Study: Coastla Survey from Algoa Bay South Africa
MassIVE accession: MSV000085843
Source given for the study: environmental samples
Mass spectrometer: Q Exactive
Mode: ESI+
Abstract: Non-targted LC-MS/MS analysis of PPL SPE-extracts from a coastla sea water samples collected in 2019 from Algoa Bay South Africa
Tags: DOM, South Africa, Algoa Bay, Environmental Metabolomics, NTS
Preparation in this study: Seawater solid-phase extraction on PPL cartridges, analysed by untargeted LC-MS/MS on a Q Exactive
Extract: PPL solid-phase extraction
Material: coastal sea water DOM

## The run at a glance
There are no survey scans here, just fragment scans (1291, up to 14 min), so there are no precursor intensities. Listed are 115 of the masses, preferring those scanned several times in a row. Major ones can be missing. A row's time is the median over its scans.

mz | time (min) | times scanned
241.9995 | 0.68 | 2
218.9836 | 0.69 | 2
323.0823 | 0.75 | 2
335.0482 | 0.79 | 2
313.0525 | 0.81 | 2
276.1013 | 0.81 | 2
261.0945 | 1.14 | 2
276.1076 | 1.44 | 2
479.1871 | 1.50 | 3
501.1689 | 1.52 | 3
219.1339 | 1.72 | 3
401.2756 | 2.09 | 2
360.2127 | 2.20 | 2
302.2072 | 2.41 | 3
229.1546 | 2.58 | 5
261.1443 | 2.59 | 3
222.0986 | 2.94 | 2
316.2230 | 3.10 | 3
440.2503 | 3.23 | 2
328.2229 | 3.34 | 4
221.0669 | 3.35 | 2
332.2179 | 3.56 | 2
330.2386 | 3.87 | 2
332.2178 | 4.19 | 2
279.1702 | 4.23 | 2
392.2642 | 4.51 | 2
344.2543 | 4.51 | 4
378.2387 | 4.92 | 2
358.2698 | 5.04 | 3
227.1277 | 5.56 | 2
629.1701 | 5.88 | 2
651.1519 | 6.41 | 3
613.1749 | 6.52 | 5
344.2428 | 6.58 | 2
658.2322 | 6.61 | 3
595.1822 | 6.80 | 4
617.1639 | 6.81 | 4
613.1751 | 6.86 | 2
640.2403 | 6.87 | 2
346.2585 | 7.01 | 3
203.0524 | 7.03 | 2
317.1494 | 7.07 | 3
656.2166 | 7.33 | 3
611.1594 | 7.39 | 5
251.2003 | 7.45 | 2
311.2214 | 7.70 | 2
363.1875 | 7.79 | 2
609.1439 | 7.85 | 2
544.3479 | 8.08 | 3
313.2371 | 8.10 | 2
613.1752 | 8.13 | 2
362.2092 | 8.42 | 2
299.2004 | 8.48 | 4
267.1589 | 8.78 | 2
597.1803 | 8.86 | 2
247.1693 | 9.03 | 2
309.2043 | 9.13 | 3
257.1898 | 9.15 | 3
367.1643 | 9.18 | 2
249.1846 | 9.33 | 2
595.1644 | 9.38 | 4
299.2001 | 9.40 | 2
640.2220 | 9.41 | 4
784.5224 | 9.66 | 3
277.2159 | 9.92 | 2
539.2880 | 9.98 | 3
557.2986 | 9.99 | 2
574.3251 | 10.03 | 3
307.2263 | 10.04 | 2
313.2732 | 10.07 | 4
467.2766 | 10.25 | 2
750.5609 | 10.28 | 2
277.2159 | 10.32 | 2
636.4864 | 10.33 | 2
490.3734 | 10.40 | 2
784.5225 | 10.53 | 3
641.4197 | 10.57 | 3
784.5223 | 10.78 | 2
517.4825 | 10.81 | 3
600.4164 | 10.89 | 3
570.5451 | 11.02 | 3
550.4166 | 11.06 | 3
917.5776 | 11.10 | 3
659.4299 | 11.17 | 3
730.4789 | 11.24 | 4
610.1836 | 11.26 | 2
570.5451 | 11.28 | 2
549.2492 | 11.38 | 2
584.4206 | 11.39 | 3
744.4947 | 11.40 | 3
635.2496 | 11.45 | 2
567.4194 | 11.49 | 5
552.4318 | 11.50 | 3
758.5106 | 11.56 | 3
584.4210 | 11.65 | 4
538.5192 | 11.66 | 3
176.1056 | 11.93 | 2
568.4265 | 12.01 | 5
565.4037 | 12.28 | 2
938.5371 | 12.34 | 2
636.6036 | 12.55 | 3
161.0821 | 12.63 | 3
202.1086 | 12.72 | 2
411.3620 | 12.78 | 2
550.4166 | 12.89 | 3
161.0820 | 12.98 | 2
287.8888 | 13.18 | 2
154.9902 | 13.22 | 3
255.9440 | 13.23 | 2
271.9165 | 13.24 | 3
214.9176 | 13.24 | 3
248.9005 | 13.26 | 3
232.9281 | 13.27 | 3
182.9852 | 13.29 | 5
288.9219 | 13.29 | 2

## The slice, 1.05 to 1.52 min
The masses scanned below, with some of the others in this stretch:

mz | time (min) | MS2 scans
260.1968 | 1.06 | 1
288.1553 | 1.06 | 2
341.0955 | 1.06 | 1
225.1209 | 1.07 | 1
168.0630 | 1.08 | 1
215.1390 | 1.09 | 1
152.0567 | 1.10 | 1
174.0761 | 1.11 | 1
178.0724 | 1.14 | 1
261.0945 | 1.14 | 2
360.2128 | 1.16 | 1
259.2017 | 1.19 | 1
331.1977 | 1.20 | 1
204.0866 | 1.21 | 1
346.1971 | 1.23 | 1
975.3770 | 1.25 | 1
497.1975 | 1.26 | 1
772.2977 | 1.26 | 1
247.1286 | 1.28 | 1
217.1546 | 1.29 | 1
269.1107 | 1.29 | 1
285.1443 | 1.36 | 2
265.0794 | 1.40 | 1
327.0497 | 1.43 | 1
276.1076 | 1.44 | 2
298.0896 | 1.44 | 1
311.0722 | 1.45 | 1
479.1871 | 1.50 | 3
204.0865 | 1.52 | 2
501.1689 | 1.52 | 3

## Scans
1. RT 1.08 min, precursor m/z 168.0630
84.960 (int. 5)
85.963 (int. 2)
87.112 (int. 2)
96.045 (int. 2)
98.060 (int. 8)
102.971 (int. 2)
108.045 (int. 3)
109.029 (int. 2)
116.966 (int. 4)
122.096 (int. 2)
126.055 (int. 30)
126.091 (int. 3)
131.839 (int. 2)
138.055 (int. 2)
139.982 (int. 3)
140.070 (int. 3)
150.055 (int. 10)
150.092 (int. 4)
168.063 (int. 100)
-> By mass alone: 126.055 C6H8NO2+, 98.060 C5H8NO+.

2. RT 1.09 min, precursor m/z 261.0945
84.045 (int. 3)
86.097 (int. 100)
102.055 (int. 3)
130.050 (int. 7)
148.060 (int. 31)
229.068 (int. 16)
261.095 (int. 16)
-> Neutral losses: CH4O to 229.068. By mass alone: 130.050 C5H8NO3+, 86.097 C5H12N+.

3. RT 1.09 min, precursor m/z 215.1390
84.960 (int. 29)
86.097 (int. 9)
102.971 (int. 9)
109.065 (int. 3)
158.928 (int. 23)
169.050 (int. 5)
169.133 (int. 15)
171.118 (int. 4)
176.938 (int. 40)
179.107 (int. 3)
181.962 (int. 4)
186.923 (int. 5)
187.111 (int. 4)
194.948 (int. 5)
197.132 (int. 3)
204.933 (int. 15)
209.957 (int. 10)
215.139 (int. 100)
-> The ion is C10H19N2O3+. A better scan would help confirm this.

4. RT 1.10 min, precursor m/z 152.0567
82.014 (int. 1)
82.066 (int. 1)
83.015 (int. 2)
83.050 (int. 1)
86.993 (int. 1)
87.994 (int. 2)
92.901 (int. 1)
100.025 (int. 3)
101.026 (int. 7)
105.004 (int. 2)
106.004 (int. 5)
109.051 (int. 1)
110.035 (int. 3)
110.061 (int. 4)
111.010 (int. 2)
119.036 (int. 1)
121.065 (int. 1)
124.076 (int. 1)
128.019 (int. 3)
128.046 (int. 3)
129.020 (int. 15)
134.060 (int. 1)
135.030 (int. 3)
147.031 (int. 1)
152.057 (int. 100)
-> The ion is C5H6N5O+.

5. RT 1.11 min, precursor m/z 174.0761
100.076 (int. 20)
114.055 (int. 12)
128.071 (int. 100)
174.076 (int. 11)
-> C7H12NO4+; most likely C7H11NO4 as [M+H]+. No structure assigned. Estimated probability 0.86.
Peak assignments:
- 100.076: C5H10NO+ (C2H2O3 lost)
- 114.055: C5H8NO2+ (C2H4O2 lost)
- 128.071: C6H10NO2+ (CH2O2 lost)
- 174.076: C7H12NO4+ precursor

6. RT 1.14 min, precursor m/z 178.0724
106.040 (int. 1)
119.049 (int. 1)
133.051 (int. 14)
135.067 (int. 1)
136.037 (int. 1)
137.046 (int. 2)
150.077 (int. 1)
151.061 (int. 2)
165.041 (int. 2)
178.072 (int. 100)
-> C7H8N5O+; most likely C7H7N5O as [M+H]+. No structure assigned. Estimated probability 0.92.
Peak assignments:
- 106.040: C5H4N3+ (C2H4N2O lost)
- 133.051: C6H5N4+ (CH3NO lost)
- 135.067: C6H7N4+ (HNCO lost)
- 137.046: C5H5N4O+ (C2H3N lost)
- 150.077: C6H8N5+ (CO lost)
- 151.061: C6H7N4O+ (HCN lost)
- 178.072: C7H8N5O+ precursor
Structure candidates for C7H7N5O [M+H]+, most likely first:
- 10% 2-Amino-4-hydroxypteridine, Cc1cnc2[nH]c(=N)nc(O)c2n1
- 5% 2-(methylamino)-1H-pteridin-4-one, CNc1nc(=O)c2nccnc2[nH]1
- 85% other

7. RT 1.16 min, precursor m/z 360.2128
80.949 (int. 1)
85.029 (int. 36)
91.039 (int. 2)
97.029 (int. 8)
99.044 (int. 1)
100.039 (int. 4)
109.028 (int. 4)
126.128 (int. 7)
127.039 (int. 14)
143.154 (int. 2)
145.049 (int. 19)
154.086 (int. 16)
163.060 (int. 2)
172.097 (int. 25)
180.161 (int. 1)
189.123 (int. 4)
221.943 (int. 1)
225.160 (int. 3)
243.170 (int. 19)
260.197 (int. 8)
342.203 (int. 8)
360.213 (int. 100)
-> The ion is C16H30N3O6+. Estimated probability 0.99.
Peak assignments:
- 85.029: C4H5O2+
- 91.039: C3H7O3+
- 97.029: C5H5O2+
- 100.039: C4H6NO2+
- 109.028: C6H5O2+
- 126.128: C8H16N+
- 127.039: C6H7O3+
- 143.154: C8H19N2+
- 145.049: C6H9O4+
- 154.086: C8H12NO2+
- 163.060: C6H11O5+
- 172.097: C8H14NO3+
- 189.123: C8H17N2O3+
- 225.160: C12H21N2O2+
- 243.170: C12H23N2O3+
- 260.197: C12H26N3O3+
- 342.203: C16H28N3O5+ (H2O lost)
- 360.213: C16H30N3O6+ precursor

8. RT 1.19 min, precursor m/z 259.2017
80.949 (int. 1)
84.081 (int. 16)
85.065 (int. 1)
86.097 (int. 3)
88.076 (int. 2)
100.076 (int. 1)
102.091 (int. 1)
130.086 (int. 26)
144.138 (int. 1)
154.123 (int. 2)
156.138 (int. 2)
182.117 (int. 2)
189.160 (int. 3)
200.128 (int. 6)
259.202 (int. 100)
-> The ion is C13H27N2O3+. Estimated probability 1.00.
Peak assignments:
- 84.081: C5H10N+
- 85.065: C5H9O+
- 86.097: C5H12N+
- 88.076: C4H10NO+
- 130.086: C6H12NO2+
- 154.123: C9H16NO+
- 156.138: C9H18NO+
- 182.117: C10H16NO2+
- 189.160: C9H21N2O2+ (C4H6O lost)
- 200.128: C10H18NO3+ (C3H9N lost)
- 259.202: C13H27N2O3+ precursor

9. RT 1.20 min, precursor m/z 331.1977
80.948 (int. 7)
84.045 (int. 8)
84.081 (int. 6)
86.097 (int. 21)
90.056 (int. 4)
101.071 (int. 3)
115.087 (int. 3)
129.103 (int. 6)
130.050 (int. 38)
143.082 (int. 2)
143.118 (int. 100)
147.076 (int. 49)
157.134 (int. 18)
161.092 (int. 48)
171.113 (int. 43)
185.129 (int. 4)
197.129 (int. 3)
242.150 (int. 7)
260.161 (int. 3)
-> C14H27N4O5+; most likely C14H26N4O5 as [M+H]+. No structure assigned. Estimated probability 0.95.
Peak assignments:
- 84.045: C4H6NO+
- 84.081: C5H10N+
- 86.097: C5H12N+
- 90.056: C3H8NO2+
- 129.103: C6H13N2O+
- 130.050: C5H8NO3+
- 143.118: C7H15N2O+
- 147.076: C5H11N2O3+
- 157.134: C8H17N2O+
- 161.092: C6H13N2O3+
- 171.113: C8H15N2O2+
- 185.129: C9H17N2O2+
- 242.150: C11H20N3O3+ (C3H7NO2 lost)

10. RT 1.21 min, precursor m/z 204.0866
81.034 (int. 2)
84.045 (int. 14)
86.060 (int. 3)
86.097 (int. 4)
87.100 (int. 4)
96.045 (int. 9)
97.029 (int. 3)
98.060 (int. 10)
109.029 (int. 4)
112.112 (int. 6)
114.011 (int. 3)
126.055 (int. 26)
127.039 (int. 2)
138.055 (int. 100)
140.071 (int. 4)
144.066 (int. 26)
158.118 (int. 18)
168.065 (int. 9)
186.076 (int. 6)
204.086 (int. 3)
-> Formula only (level 4): ion C8H14NO5+; adduct uncertain.
Peak assignments:
- 84.045: C4H6NO+
- 96.045: C5H6NO+
- 98.060: C5H8NO+
- 126.055: C6H8NO2+ (C2H6O3 lost)
- 138.055: C7H8NO2+
- 140.071: C7H10NO2+ (CH2O2 + H2O lost)
- 144.066: C6H10NO3+ (C2H4O2 lost)
- 168.065: C8H10NO3+ (2 H2O lost)
- 186.076: C8H12NO4+ (H2O lost)
- 204.086: C8H14NO5+ precursor

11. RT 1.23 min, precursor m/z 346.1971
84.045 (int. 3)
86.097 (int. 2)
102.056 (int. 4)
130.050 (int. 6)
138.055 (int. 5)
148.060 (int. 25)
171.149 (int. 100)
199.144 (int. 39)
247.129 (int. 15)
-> Tentatively Val-Val-Glu, CC(C)C(N)C(=O)NC(C(=O)NC(CCC(=O)O)C(=O)O)C(C)C or a related isomer (C15H27N3O6, [M+H]+). Estimated probability 0.53. Likely class: Polypeptides.
Peak assignments:
- 130.050: C5H8NO3+
- 138.055: C7H8NO2+
- 148.060: C5H10NO4+
- 171.149: C9H19N2O+
- 199.144: C10H19N2O2+
- 247.129: C10H19N2O5+ (C5H9NO lost)

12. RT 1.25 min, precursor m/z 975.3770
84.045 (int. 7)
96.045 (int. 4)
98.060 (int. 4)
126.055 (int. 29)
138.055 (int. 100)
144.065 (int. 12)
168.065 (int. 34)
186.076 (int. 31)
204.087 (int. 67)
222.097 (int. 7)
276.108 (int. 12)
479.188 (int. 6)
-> Tentatively CC(=O)NC1C(O)OC(CO)C(OC2OC(CO)C(OC3OC(CO)C(OC4OC(CO)C(O)C(OC(C)C(=O)O)C4NC(C)=O)C(O)C3NC(C)=O)C(OC(C)C(=O)O)C2NC(C)=O)C1O or a related isomer (C38H62N4O25, [M+H]+). Estimated probability 0.51.
Peak assignments:
- 84.045: C4H6NO+
- 126.055: C6H8NO2+
- 138.055: C7H8NO2+
- 144.065: C6H10NO3+
- 168.065: C8H10NO3+
- 186.076: C8H12NO4+
- 204.087: C8H14NO5+
- 222.097: C8H16NO6+
- 276.108: C11H18NO7+
Structure candidates for C38H62N4O25 [M+H]+, most likely first:
- 31% CC(=O)NC1C(O)OC(CO)C(OC2OC(CO)C(OC3OC(CO)C(OC4OC(CO)C(O)C(OC(C)C(=O)O)C4NC(C)=O)C(O)C3NC(C)=O)C(OC(C)C(=O)O)C2NC(C)=O)C1O
- 20% opyranose, CC(=O)NC1C(OC2C(CO)OC(OC3C(CO)OC(OC4C(CO)OC(O)C(NC(C)=O)C4OC(C)C(=O)O)C(NC(C)=O)C3O)C(NC(C)=O)C2OC(C)C(=O)O)OC(CO)C(O)C1O
- 9% CC(=O)NC1C(O)OC(CO)C(OC2OC(CO)C(OC3OC(CO)C(OC4OC(CO)C(O)C(OC(=O)C(C)O)C4NC(C)=O)C(O)C3NC(C)=O)C(OC(=O)C(C)O)C2NC(C)=O)C1O
- 40% other

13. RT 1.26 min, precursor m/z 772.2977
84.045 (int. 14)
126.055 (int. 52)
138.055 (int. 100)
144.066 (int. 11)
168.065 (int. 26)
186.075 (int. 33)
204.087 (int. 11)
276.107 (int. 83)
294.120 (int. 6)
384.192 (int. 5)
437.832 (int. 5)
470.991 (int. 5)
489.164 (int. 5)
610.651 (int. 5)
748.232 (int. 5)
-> C30H50N3O20+; most likely C30H49N3O20 as [M+H]+. No structure assigned. Estimated probability 0.85. Likely class: Organooxygen compounds.
Peak assignments:
- 84.045: C4H6NO+
- 126.055: C6H8NO2+
- 138.055: C7H8NO2+
- 144.066: C6H10NO3+
- 168.065: C8H10NO3+
- 186.075: C8H12NO4+
- 204.087: C8H14NO5+
- 276.107: C11H18NO7+
- 294.120: C11H20NO8+
- 384.192: C21H26N3O4+
- 470.991: C13H11O19+
Structure candidates for C30H49N3O20 [M+H]+, most likely first:
- 47% CC(=O)NC1C(OC2C(CO)OC(O)C(NC(C)=O)C2OC(C)C(=O)O)OC(CO)C(OC2OC(CO)C(O)C(OC(C)C(=O)O)C2NC(C)=O)C1O
- 4% CC(=O)NC1C(OC2C(CO)OC(OC3C(CO)OC(O)C(NC(C)=O)C3OC(C)C(=O)O)C(NC(C)=O)C2OC(C)C(=O)O)OC(CO)C(O)C1O (in silico)
- 49% other

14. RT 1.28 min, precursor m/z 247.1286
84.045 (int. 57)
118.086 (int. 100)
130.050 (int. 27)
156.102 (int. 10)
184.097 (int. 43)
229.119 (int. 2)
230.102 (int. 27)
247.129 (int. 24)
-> Likely gamma-glutamylvaline, CC(C)C(NC(=O)CCC(N)C(=O)O)C(=O)O (C10H18N2O5, [M+H]+). Estimated probability 0.72.
Peak assignments:
- 84.045: C4H6NO+
- 118.086: C5H12NO2+ (piece *NC(C(=O)O)C(C)C)
- 130.050: C5H8NO3+ (piece *C(=O)CCC(N)C(=O)O)
- 156.102: C8H14NO2+ (C2H5NO3 lost)
- 184.097: C9H14NO3+ (CH5NO2 lost)
- 230.102: C10H16NO5+ (NH3 lost)
- 247.129: C10H19N2O5+ precursor
Structure candidates for C10H18N2O5 [M+H]+, most likely first:
- 72% gamma-glutamylvaline, CC(C)C(NC(=O)CCC(N)C(=O)O)C(=O)O
- 8% 2-amino-5-[[(1S)-1-carboxybutyl]amino]-5-oxopentanoic acid, CCCC(NC(=O)CCC(N)C(=O)O)C(=O)O
- 20% other

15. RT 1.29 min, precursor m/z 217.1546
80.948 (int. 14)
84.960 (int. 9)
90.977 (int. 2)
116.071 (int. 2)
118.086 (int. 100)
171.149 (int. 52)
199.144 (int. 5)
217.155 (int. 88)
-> C10H21N2O3+; most likely C10H20N2O3 as [M+H]+. No structure assigned. Estimated probability 0.98.
Peak assignments:
- 118.086: C5H12NO2+ (C5H9NO lost)
- 171.149: C9H19N2O+ (CH2O2 lost)
- 199.144: C10H19N2O2+ (H2O lost)
- 217.155: C10H21N2O3+ precursor

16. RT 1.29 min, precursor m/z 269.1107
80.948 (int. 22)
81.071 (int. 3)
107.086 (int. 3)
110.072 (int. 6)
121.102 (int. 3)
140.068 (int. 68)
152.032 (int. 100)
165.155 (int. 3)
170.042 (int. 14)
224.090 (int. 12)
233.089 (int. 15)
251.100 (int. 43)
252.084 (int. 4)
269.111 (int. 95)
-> Elutes with scan 14, and the two masses fit one molecule, C10H18N2O5, as [M+H]+ there and [M+Na]+ here. That would make the ion C10H18N2NaO5+.
Peak assignments:
- 140.068: C5H11NNaO2+
- 152.032: C5H7NNaO3+
- 170.042: C5H9NNaO4+ (C5H9NO lost)
- 224.090: C9H15NNaO4+ (CH3NO lost)
- 251.100: C10H16N2NaO4+ (H2O lost)
- 252.084: C10H15NNaO5+ (NH3 lost)
- 269.111: C10H18N2NaO5+ precursor
Structure candidates for C10H18N2O5 [M+Na]+, most likely first:
- 9% gamma-glutamylvaline, CC(C)C(NC(=O)CCC(N)C(=O)O)C(=O)O
- 7% CC(C)C(N)C(=O)OC(=O)CCC(N)C(=O)O
- 84% other

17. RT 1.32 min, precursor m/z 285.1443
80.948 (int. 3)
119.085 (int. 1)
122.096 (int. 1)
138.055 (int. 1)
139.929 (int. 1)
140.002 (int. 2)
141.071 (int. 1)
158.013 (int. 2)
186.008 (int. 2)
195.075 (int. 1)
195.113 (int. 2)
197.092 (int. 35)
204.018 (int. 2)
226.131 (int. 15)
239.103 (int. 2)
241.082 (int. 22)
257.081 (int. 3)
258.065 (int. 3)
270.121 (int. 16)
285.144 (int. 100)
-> Neutral formula C13H20N2O5 ([M+H]+); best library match Palythene, SMILES CC=CNC1=C(OC)C(=NCC(=O)O)CC(O)(CO)C1. Alternative with the same formula: CCC=NC1=C(OC)C(=NCC(=O)O)CC(O)(CO)C1.
Peak assignments:
- 138.055: C7H8NO2+
- 195.113: C10H15N2O2+ (C3H6O3 lost)
- 197.092: C9H13N2O3+ (C4H8O2 lost)
- 226.131: C11H18N2O3+•
- 239.103: C11H15N2O4+ (C2H6O lost)
- 241.082: C10H13N2O5+ (C3H8 lost)
- 270.121: C12H18N2O5+•
- 285.144: C13H21N2O5+ precursor

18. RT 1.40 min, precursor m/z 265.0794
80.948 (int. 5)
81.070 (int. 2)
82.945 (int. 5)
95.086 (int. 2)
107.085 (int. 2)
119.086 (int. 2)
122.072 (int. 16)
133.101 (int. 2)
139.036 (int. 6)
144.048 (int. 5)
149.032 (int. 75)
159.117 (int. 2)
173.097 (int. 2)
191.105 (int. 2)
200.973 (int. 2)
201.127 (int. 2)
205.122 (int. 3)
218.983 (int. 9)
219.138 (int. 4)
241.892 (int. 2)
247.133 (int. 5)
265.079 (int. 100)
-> [M+Na]+ of C10H14N2O5; best candidate, uncertain: Thymidine, Cc1cn(C2CC(O)C(CO)O2)c(=O)[nH]c1=O. Estimated probability 0.54.
Peak assignments:
- 139.036: C5H8NaO3+
- 149.032: C5H6N2NaO2+
- 265.079: C10H14N2NaO5+ precursor
Structure candidates for C10H14N2O5 [M+Na]+, most likely first:
- 54% Thymidine, Cc1cn(C2CC(O)C(CO)O2)c(=O)[nH]c1=O
- 4% Cc1cn(C2OCC(O)C2CO)c(=O)nc1O
- 42% other

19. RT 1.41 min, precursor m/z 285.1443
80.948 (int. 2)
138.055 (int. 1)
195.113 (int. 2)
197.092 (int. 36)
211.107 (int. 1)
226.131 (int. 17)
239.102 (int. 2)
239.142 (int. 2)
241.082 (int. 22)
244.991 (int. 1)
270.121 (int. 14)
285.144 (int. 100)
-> C13H20N2O5, seen as [M+H]+; assigned to Palythene, CC=CNC1=C(OC)C(=NCC(=O)O)CC(O)(CO)C1. Estimated probability 0.98.
Peak assignments:
- 195.113: C10H15N2O2+ (C3H6O3 lost)
- 197.092: C9H13N2O3+ (C4H8O2 lost)
- 226.131: C11H18N2O3+•
- 241.082: C10H13N2O5+ (C3H8 lost)
- 270.121: C12H18N2O5+•
- 285.144: C13H21N2O5+ precursor
Structure candidates for C13H20N2O5 [M+H]+, most likely first:
- 98% Palythene, CC=CNC1=C(OC)C(=NCC(=O)O)CC(O)(CO)C1
- 2% other

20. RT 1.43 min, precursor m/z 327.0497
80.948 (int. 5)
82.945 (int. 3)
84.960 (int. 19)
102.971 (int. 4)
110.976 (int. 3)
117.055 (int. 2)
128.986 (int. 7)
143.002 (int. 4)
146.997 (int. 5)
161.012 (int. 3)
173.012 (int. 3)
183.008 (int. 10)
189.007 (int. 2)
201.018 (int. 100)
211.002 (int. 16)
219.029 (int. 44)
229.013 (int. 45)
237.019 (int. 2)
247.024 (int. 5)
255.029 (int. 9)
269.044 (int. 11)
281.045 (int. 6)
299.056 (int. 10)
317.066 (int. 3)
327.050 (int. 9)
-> Reads as metal adduct ion. Estimated probability 0.68.

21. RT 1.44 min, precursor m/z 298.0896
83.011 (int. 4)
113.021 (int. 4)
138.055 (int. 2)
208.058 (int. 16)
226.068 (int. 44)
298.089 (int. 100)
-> C11H17NNaO7+; most likely C11H17NO7 as [M+Na]+. No structure assigned. Estimated probability 0.99.
Peak assignments:
- 83.011: C2H4NaO2+
- 113.021: C3H6NaO3+
- 138.055: C7H8NO2+
- 208.058: C8H11NNaO4+ (C3H6O3 lost)
- 226.068: C8H13NNaO5+ (C3H4O2 lost)
- 298.089: C11H17NNaO7+ precursor
Structure candidates for C11H17NO7 [M+Na]+, most likely first:
- 48% CC(O)=NC1C2OCC(O2)C(O)C1OC(C)C(=O)O
- 5% CC(=O)NC1C2COC(O2)C(O)C1OC(C)C(=O)O
- 47% other

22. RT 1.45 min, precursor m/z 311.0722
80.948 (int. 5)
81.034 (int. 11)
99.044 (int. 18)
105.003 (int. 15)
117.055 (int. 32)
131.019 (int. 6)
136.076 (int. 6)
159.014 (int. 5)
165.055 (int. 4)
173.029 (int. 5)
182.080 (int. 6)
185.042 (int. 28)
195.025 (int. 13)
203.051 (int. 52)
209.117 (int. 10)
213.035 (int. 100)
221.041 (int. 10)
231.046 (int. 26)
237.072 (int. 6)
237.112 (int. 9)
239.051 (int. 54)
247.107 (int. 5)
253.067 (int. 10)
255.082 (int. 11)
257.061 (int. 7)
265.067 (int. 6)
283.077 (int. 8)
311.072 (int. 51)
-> Ranked ion formulas (unconfirmed): C9H15N2O10+, score 0.90. Top candidate: [M+H]+ of C9H14N2O10. If C9H15N2O10+: assigned ions: 283.077 C8H15N2O9+, 265.067 C8H13N2O8+, 257.061 C6H13N2O9+, 255.082 C7H15N2O8+, 253.067 C7H13N2O8+, 239.051 C6H11N2O8+, 237.072 C7H13N2O7+, 231.046 C4H11N2O9+, 221.041 C6H9N2O7+, 213.035 C4H9N2O8+, 203.051 C3H11N2O8+, 195.025 C4H7N2O7+, 136.076 C8H10NO+, 117.055 C5H9O3+, 99.044 C5H7O2+, 81.034 C5H5O+.

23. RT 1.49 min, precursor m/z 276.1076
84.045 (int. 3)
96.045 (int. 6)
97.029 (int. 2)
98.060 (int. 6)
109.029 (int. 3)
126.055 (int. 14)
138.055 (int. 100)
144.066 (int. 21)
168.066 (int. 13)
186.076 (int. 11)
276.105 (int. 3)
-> Comes out with scan 21, and the two masses fit one molecule, C11H17NO7, as [M+Na]+ there and [M+H]+ here. That would make the ion C11H18NO7+.
Peak assignments:
- 96.045: C5H6NO+
- 98.060: C5H8NO+
- 126.055: C6H8NO2+
- 138.055: C7H8NO2+
- 144.066: C6H10NO3+
- 168.066: C8H10NO3+
- 186.076: C8H12NO4+ (C3H6O3 lost)
- 276.105: C11H18NO7+ precursor

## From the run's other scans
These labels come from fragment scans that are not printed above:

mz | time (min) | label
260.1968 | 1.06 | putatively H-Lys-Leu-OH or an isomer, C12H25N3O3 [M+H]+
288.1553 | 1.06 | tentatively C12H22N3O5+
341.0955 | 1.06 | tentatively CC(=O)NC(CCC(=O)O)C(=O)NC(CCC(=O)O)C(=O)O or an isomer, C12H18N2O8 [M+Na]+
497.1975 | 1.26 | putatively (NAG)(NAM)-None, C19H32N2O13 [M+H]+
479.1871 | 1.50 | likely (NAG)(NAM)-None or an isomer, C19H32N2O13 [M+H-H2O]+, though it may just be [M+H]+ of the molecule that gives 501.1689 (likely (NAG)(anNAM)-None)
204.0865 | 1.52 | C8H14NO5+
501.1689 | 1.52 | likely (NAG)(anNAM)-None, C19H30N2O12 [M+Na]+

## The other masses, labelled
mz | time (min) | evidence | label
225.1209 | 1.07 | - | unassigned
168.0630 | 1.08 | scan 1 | unassigned
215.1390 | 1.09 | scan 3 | probably C10H19N2O3+
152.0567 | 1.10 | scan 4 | probably C5H6N5O+
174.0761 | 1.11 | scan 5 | probably C7H11NO4 [M+H]+
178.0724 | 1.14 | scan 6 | probably C7H7N5O [M+H]+
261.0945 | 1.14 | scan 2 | unassigned
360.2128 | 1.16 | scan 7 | C16H30N3O6+
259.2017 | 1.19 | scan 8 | C13H27N2O3+
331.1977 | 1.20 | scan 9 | probably C14H26N4O5 [M+H]+
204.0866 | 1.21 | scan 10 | C8H14NO5+
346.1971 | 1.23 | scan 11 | tentatively Val-Val-Glu or an isomer, C15H27N3O6 [M+H]+
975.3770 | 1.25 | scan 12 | tentatively CC(=O)NC1C(O)OC(CO)C(OC2OC(CO)C(OC3OC(CO)C(OC4OC(CO)C(O)C(OC(C)C(=O)O)C4NC(C)=O)C(O)C3NC(C)=O)C(OC(C)C(=O)O)C2NC(C)=O)C1O or an isomer, C38H62N4O25 [M+H]+
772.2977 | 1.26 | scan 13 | probably C30H49N3O20 [M+H]+
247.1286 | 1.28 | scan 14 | likely gamma-glutamylvaline, C10H18N2O5 [M+H]+
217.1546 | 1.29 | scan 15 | probably C10H20N2O3 [M+H]+
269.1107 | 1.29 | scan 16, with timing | probably [M+Na]+ of the molecule that gives 247.1286 (likely gamma-glutamylvaline)
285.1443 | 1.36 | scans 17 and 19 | putatively Palythene or an isomer, C13H20N2O5 [M+H]+
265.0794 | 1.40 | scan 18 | tentatively Thymidine, C10H14N2O5 [M+Na]+
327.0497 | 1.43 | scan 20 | probably a metal adduct ion
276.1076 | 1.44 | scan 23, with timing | probably [M+H]+ of the molecule that gives 298.0896 (C11H17NO7)
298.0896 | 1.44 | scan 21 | probably C11H17NO7 [M+Na]+
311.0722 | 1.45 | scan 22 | unassigned

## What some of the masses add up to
- At 1.28 min, 2 masses probably come from one molecule, likely gamma-glutamylvaline (C10H18N2O5): 247.1286 [M+H]+ and 269.1107 [M+Na]+.
- At 1.44 min, 2 masses probably come from one molecule, C11H17NO7: 298.0896 [M+Na]+ and 276.1076 [M+H]+.